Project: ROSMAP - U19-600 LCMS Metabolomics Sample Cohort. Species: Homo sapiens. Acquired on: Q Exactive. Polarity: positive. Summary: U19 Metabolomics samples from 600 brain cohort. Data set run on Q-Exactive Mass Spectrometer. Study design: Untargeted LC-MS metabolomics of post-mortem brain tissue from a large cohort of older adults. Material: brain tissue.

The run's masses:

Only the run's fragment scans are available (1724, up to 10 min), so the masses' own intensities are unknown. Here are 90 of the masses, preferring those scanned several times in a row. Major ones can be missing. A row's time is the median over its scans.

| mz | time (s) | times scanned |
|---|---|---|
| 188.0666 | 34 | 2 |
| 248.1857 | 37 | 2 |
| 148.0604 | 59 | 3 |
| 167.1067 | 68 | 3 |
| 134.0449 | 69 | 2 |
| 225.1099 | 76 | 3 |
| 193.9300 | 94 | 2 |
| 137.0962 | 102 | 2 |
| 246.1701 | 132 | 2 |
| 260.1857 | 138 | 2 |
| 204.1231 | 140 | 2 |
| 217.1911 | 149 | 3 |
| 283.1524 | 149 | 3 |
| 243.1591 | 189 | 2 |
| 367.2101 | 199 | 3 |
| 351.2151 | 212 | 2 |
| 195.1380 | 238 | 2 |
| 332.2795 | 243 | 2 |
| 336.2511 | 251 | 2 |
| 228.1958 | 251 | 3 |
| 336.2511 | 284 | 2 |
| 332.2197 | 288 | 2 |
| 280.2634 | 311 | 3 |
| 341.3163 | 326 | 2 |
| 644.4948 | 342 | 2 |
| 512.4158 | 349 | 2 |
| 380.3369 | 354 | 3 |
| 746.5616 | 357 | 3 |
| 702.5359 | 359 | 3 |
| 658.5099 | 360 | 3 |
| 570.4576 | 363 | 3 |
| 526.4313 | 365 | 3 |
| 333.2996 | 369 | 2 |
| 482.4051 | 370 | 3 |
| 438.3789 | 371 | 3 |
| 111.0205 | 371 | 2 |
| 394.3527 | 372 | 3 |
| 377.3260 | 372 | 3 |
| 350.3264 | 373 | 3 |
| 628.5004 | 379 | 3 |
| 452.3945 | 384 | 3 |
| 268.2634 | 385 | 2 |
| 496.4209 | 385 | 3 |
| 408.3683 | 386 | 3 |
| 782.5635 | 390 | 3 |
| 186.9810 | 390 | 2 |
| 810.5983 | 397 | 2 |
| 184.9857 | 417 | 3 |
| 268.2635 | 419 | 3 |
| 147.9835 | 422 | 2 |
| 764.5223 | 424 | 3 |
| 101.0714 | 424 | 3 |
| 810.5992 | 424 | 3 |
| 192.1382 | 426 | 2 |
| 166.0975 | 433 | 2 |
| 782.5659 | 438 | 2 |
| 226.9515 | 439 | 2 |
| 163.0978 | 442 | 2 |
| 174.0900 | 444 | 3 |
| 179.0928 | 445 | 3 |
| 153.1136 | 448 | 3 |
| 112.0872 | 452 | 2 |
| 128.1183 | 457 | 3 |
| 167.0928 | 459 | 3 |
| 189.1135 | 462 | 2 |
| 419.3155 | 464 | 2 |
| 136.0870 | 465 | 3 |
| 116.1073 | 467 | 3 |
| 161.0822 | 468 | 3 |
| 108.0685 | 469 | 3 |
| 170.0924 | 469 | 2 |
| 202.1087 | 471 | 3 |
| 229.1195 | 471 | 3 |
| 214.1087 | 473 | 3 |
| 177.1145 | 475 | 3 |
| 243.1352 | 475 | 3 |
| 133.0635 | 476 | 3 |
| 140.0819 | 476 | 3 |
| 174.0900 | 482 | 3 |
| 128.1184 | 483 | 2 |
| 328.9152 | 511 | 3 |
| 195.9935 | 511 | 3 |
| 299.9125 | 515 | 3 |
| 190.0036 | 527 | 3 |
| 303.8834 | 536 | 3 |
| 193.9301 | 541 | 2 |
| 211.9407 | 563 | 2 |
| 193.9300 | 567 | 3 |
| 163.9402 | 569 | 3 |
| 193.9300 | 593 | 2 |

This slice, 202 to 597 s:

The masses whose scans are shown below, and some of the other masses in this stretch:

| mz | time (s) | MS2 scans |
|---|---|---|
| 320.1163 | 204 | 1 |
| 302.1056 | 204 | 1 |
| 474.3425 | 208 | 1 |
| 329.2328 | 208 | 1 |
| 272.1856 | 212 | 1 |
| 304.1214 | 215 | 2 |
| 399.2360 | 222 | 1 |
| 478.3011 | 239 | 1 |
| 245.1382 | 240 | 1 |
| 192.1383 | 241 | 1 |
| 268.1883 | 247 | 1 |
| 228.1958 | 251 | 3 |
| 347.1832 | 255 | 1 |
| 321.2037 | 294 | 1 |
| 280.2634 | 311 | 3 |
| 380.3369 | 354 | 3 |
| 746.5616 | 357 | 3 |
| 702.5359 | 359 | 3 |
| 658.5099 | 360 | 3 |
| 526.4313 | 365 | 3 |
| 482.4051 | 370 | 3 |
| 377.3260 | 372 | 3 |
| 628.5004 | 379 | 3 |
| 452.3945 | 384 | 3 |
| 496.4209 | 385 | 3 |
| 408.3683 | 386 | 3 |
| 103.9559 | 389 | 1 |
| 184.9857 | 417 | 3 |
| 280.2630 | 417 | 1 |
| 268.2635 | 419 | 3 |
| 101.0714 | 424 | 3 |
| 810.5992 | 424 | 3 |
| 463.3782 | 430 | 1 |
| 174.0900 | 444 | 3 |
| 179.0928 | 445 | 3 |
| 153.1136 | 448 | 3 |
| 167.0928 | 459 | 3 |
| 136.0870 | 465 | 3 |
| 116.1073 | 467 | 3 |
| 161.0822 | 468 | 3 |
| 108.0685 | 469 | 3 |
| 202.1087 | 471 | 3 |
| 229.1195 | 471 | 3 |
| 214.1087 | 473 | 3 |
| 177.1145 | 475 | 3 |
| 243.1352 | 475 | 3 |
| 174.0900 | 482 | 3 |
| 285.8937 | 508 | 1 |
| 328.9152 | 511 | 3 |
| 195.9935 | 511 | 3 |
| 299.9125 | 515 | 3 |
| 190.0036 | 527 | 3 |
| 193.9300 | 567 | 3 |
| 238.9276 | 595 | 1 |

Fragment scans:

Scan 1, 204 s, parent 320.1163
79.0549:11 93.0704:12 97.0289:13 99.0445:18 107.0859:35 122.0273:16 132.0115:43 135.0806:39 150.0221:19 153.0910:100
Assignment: Likely formula C13H21NO6S ([M+H]+, ion C13H22NO6S+). Confidence 0.85. Likely class: Carboxylic acids and derivatives.
Annotated peaks: m/z 153.0910 C9H13O2+; m/z 150.0221 C4H8NO3S+; m/z 135.0806 C9H11O+; m/z 132.0115 C4H6NO2S+; m/z 122.0273 C3H8NO2S+; m/z 107.0859 C8H11+; m/z 99.0445 C5H7O2+; m/z 97.0289 C5H5O2+; m/z 93.0704 C7H9+; m/z 79.0549 C6H7+

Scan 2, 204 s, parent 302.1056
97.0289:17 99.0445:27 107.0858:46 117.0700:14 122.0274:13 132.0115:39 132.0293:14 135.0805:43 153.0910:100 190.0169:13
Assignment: Appears at about the same time as scan 1, and the two masses fit one molecule, C13H21NO6S, as [M+H]+ there and [M+H-H2O]+ here. The ion is then C13H20NO5S+.
Annotated peaks: m/z 190.0169 C6H8NO4S+; m/z 153.0910 C9H13O2+; m/z 135.0805 C9H11O+; m/z 132.0293 C4H6NO4+; m/z 132.0115 C4H6NO2S+; m/z 122.0274 C3H8NO2S+; m/z 117.0700 C9H9+; m/z 107.0858 C8H11+; m/z 99.0445 C5H7O2+; m/z 97.0289 C5H5O2+

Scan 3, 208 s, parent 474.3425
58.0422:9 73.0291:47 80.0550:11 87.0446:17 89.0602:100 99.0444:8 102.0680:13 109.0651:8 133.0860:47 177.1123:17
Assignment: Ion formula probably C25H48NO7+. The call may need more than this one scan. Confidence 0.68.
Annotated peaks: m/z 109.0651 C7H9O+; m/z 99.0444 C5H7O2+; m/z 87.0446 C4H7O2+; m/z 73.0291 C3H5O2+

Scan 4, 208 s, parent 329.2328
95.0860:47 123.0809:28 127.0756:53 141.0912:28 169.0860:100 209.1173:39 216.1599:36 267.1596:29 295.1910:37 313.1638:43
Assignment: Ion formula probably C18H33O5+. Confidence 0.87.
Annotated peaks: m/z 295.1910 C17H27O4+; m/z 267.1596 C15H23O4+; m/z 169.0860 C9H13O3+; m/z 141.0912 C8H13O2+; m/z 127.0756 C7H11O2+; m/z 123.0809 C8H11O+; m/z 95.0860 C7H11+

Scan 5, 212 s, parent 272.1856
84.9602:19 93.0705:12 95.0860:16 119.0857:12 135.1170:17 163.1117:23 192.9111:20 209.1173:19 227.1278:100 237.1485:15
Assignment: Likely formula C14H22O4 ([M+NH4]+, ion C14H26NO4+). Confidence 0.89.
Annotated peaks: m/z 237.1485 C14H21O3+ (loss of H2O + NH3); m/z 227.1278 C12H19O4+ (loss of C2H7N); m/z 209.1173 C12H17O3+; m/z 163.1117 C11H15O+; m/z 135.1170 C10H15+; m/z 119.0857 C9H11+; m/z 95.0860 C7H11+; m/z 93.0705 C7H9+

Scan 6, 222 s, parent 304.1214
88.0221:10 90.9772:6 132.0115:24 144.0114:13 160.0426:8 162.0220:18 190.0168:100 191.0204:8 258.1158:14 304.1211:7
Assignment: Likely formula C13H21NO5S ([M+H]+, ion C13H22NO5S+). Confidence 0.75. Likely class: Carboxylic acids and derivatives.
Candidates for C13H21NO5S [M+H]+, with the chance of each: CCCCCC(=O)CC(C(=O)O)N1CSCC1C(=O)O (in silico): 12%; something else: 88%
Annotated peaks: m/z 304.1211 C13H22NO5S+ (precursor); m/z 258.1158 C12H20NO3S+ (loss of CH2O2); m/z 190.0168 C6H8NO4S+; m/z 162.0220 C5H8NO3S+; m/z 160.0426 C6H10NO2S+; m/z 144.0114 C5H6NO2S+; m/z 132.0115 C4H6NO2S+; m/z 88.0221 C3H6NS+

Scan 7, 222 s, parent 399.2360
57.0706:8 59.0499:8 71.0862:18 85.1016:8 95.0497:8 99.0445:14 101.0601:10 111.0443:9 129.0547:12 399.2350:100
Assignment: Fragments with one fitting formula: 129.0547 C6H9O3+, 111.0443 C6H7O2+, 101.0601 C5H9O2+, 99.0445 C5H7O2+, 95.0497 C6H7O+, 85.1016 C6H13+. No formula scored well. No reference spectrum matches.

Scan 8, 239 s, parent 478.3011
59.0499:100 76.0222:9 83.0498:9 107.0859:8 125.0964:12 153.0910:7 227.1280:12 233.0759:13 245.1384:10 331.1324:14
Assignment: Fragments with one fitting formula: 125.0964 C8H13O+, 107.0859 C8H11+, 83.0498 C5H7O+. No formula scored well. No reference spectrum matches.

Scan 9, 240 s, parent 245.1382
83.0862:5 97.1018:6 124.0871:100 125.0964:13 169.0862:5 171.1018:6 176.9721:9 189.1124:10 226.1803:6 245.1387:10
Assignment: Ion formula probably C12H21O5+. The call may need more than this one scan.

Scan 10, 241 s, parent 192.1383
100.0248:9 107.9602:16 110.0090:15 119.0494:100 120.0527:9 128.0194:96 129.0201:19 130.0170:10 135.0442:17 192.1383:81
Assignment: The ion is C12H18NO+.

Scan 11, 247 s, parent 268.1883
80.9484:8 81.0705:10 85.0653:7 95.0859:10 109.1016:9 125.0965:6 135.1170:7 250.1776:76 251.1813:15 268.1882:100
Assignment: Mass differences fit H2O to 250.1776. Fragments with one fitting formula: 85.0653 C5H9O+. No formula scored well. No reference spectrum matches.

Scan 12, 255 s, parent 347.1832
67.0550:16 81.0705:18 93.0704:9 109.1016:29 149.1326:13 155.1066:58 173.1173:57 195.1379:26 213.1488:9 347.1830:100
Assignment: Ion formula probably C18H28NaO5+. Confidence 0.59.
Annotated peaks: m/z 347.1830 C18H28NaO5+ (precursor); m/z 213.1488 C12H21O3+; m/z 195.1379 C12H19O2+; m/z 173.1173 C9H17O3+; m/z 155.1066 C9H15O2+; m/z 149.1326 C11H17+; m/z 109.1016 C8H13+; m/z 93.0704 C7H9+; m/z 81.0705 C6H9+; m/z 67.0550 C5H7+

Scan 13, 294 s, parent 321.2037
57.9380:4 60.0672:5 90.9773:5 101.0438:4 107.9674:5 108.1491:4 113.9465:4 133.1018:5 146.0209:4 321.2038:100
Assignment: The ion is C17H30NaO4+. This ion alone may not settle the call.

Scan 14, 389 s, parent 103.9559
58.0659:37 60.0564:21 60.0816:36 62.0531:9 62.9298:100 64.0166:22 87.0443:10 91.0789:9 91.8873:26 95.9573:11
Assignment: No formula scored well. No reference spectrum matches.

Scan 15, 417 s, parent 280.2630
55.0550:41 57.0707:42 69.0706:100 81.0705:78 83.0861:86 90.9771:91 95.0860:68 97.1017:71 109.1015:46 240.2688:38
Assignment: A weak lead: FA 18:2 amide, C18H33NO, [M+H]+. Confidence 0.64.
Annotated peaks: m/z 109.1015 C8H13+; m/z 97.1017 C7H13+; m/z 95.0860 C7H11+; m/z 83.0861 C6H11+; m/z 81.0705 C6H9+; m/z 69.0706 C5H9+; m/z 57.0707 C4H9+; m/z 55.0550 C4H7+

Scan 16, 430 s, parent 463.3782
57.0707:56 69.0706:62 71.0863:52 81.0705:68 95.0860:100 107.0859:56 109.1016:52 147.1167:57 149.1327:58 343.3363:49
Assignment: Likely formula C29H50O4 ([M+H]+, ion C29H51O4+). Confidence 0.85.
Candidates for C29H50O4 [M+H]+, with the chance of each: CCC(CCC(C)C1CCC2C3COC(=O)C4CC(O)C(O)CC4(C)C3CCC12C)C(C)C: 18%; something else: 82%
Annotated peaks: m/z 343.3363 C25H43+; m/z 149.1327 C11H17+; m/z 147.1167 C11H15+; m/z 109.1016 C8H13+; m/z 107.0859 C8H11+; m/z 95.0860 C7H11+; m/z 81.0705 C6H9+; m/z 71.0863 C5H11+; m/z 69.0706 C5H9+; m/z 57.0707 C4H9+

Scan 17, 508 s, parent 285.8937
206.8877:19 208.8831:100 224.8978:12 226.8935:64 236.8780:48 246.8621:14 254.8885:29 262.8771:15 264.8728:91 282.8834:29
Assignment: Likely inorganic or metal-containing ion. Confidence 0.80.

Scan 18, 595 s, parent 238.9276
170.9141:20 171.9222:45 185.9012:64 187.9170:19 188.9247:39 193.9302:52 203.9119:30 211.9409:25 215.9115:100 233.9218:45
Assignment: Likely inorganic or metal-containing ion. Confidence 0.80.

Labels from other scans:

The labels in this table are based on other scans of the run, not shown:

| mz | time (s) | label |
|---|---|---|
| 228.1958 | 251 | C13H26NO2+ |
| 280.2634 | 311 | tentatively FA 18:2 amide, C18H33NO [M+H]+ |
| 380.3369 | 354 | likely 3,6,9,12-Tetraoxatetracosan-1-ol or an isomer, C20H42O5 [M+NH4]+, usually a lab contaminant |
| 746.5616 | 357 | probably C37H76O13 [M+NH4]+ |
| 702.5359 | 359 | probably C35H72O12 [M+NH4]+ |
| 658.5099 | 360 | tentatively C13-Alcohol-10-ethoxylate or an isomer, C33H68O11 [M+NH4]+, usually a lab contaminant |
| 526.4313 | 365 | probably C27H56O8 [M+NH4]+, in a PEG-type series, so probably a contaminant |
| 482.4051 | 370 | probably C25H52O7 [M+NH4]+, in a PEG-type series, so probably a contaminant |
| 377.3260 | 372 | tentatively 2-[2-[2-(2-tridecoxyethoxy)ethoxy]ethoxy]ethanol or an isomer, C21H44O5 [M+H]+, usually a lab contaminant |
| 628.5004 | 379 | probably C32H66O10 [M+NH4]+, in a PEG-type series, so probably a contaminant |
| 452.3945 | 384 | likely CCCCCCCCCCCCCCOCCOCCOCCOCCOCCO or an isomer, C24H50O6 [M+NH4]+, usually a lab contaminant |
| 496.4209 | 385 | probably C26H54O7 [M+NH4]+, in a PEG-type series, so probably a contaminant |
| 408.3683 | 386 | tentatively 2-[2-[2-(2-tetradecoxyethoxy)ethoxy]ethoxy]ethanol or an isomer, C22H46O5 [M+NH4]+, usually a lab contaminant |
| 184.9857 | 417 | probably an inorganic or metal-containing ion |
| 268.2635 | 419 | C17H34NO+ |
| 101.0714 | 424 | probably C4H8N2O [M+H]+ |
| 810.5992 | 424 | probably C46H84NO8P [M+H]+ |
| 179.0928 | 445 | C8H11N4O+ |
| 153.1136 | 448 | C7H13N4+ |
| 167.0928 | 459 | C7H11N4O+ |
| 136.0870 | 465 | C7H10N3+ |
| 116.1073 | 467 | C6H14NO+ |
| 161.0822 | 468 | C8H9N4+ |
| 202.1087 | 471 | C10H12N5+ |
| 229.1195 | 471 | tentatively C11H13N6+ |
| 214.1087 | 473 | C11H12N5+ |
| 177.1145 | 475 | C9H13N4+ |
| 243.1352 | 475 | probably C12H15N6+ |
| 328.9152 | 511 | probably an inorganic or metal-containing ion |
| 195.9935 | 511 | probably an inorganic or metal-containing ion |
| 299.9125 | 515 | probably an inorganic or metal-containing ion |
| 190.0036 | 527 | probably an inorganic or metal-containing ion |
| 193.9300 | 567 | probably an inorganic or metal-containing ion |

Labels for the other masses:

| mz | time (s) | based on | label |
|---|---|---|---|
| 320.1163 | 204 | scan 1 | probably C13H21NO6S [M+H]+ |
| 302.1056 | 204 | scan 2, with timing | probably [M+H-H2O]+ of the molecule that gives 320.1163 (C13H21NO6S) |
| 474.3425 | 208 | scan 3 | tentatively C25H48NO7+ |
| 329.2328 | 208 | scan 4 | tentatively C18H33O5+ |
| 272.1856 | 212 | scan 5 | probably C14H22O4 [M+NH4]+ |
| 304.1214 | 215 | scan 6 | probably C13H21NO5S [M+H]+ |
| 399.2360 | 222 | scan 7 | unknown |
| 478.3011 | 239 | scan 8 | unknown |
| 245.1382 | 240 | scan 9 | tentatively C12H21O5+ |
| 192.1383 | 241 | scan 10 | probably C12H18NO+ |
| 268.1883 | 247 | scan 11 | unknown |
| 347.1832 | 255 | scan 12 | tentatively C18H28NaO5+ |
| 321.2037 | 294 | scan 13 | probably C17H30NaO4+ |
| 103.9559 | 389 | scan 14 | unknown |
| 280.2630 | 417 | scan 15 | tentatively FA 18:2 amide, C18H33NO [M+H]+ |
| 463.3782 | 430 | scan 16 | probably C29H50O4 [M+H]+ |
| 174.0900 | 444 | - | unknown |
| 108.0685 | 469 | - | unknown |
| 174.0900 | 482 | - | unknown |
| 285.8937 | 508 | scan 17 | probably an inorganic or metal-containing ion |
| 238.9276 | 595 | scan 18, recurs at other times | probably an inorganic or metal-containing ion (perhaps background, or a peak's tail) |

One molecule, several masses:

- At 204 s, 2 masses probably come from one molecule, C13H21NO6S: 320.1163 [M+H]+ and 302.1056 [M+H-H2O]+.